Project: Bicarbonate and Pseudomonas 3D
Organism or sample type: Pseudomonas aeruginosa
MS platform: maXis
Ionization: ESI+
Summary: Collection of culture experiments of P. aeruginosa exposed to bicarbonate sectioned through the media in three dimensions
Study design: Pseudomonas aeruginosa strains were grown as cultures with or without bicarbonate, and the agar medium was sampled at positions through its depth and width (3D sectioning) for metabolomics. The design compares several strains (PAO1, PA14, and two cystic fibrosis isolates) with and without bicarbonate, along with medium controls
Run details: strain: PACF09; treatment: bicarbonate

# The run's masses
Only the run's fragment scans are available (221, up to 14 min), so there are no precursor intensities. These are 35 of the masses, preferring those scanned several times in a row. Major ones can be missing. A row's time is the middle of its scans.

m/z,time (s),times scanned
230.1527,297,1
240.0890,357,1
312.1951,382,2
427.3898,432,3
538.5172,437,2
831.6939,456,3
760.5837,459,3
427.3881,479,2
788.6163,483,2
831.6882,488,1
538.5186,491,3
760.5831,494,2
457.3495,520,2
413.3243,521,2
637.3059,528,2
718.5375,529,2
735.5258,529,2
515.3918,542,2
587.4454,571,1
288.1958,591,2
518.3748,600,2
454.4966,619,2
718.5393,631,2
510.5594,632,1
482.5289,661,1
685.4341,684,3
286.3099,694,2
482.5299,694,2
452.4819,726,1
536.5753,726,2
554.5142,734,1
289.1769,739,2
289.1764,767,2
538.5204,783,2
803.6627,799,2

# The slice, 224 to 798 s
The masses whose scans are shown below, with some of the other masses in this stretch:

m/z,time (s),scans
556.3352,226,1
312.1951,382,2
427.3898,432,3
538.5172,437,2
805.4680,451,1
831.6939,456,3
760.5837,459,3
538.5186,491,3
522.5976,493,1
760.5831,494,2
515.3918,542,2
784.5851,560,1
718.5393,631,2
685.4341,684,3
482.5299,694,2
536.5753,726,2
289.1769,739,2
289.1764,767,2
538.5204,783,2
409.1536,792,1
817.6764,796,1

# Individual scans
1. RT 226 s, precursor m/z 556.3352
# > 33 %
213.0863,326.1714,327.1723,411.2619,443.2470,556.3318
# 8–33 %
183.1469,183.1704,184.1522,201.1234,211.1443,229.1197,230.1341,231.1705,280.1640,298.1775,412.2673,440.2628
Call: Best ion formula, uncertain: C26H46N5O8+. Confidence 0.56.
Peak formulas, by exact mass:
  201.1234 = C9H17N2O3+
  211.1443 = C11H19N2O2+
  213.0863 = C9H13N2O4+
  231.1705 = C11H23N2O3+
  280.1640 = C14H22N3O3+
  326.1714 = C15H24N3O5+
  443.2470 = C20H35N4O7+ (loss of C6H11NO)
  556.3318 = C26H46N5O8+ precursor

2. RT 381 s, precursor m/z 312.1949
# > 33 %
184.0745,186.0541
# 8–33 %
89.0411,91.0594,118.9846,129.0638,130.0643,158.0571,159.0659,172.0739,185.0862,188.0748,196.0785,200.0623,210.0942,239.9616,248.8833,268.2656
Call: No confident formula. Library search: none.

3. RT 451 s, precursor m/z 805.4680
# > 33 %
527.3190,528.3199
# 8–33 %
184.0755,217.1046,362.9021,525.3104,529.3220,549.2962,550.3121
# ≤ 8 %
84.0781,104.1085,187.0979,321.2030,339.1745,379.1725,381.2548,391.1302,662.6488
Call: No confident formula. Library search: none.

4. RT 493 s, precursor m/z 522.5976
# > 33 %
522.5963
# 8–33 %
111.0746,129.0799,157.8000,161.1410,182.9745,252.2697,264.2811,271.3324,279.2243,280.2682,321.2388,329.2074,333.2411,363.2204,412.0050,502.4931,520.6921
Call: Best ion formula, uncertain: C36H76N+. Much of the strong signal is not assigned to this ion.

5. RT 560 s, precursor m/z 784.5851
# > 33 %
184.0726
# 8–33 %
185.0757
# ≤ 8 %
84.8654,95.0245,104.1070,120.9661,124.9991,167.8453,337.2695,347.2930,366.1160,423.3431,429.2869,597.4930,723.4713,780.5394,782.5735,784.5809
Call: C44H83NO8P+; most likely C44H82NO8P as [M+H]+. No structure assigned. Confidence 0.99. Class: Glycerophospholipids.
Peak formulas, by exact mass:
  184.0726 = C5H15NO4P+

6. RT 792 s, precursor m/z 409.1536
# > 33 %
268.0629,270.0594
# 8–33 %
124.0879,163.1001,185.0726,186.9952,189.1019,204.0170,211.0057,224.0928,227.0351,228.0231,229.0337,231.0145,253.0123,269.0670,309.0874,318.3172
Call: Tentative formulas, best first: C18H25N4O5S+, score 0.12. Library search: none.

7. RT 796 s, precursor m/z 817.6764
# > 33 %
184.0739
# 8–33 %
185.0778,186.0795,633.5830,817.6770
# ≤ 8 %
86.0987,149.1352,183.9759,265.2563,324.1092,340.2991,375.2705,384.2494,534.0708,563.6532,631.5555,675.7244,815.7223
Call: Best ion formula, uncertain: C46H94N2O7P+. Confidence 0.74.
Peak formulas, by exact mass:
  184.0739 = C5H15NO4P+
  340.2991 = C24H38N+
  384.2494 = C17H39NO6P+
  631.5555 = C36H76N2O4P+ (loss of C10H18O3)
  633.5830 = C41H77O4+
  817.6770 = C46H94N2O7P+ precursor

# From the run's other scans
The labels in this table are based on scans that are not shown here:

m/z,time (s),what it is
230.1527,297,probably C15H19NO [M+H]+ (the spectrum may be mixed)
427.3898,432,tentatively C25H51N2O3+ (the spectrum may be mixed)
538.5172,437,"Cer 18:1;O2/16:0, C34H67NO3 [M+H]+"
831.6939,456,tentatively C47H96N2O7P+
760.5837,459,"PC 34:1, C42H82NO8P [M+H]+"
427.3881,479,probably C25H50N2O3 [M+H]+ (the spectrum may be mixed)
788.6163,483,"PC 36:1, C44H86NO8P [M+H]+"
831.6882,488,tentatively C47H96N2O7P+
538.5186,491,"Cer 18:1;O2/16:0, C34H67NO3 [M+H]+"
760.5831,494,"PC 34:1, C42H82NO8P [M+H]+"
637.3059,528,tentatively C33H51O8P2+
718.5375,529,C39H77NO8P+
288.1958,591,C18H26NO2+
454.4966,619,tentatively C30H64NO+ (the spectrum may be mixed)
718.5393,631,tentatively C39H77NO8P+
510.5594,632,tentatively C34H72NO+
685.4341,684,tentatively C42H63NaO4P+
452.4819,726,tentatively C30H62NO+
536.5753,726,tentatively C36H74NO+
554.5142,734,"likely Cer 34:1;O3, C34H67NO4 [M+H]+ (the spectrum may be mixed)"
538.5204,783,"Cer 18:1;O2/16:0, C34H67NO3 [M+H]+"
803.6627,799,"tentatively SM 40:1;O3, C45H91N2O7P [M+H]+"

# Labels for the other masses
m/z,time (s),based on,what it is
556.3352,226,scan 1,tentatively C26H46N5O8+
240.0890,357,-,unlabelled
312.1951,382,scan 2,unlabelled
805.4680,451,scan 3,unlabelled
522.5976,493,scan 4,tentatively C36H76N+ (the spectrum may be mixed)
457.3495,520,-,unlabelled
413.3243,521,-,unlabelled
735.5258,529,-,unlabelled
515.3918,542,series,"probably a PEG-type polymer or detergent, one of a series with steps of C2H4O"
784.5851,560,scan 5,probably C44H82NO8P [M+H]+
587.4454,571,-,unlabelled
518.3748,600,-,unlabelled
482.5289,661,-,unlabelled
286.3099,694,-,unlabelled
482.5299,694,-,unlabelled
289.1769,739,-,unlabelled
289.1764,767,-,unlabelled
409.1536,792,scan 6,unlabelled
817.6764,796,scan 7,tentatively C46H94N2O7P+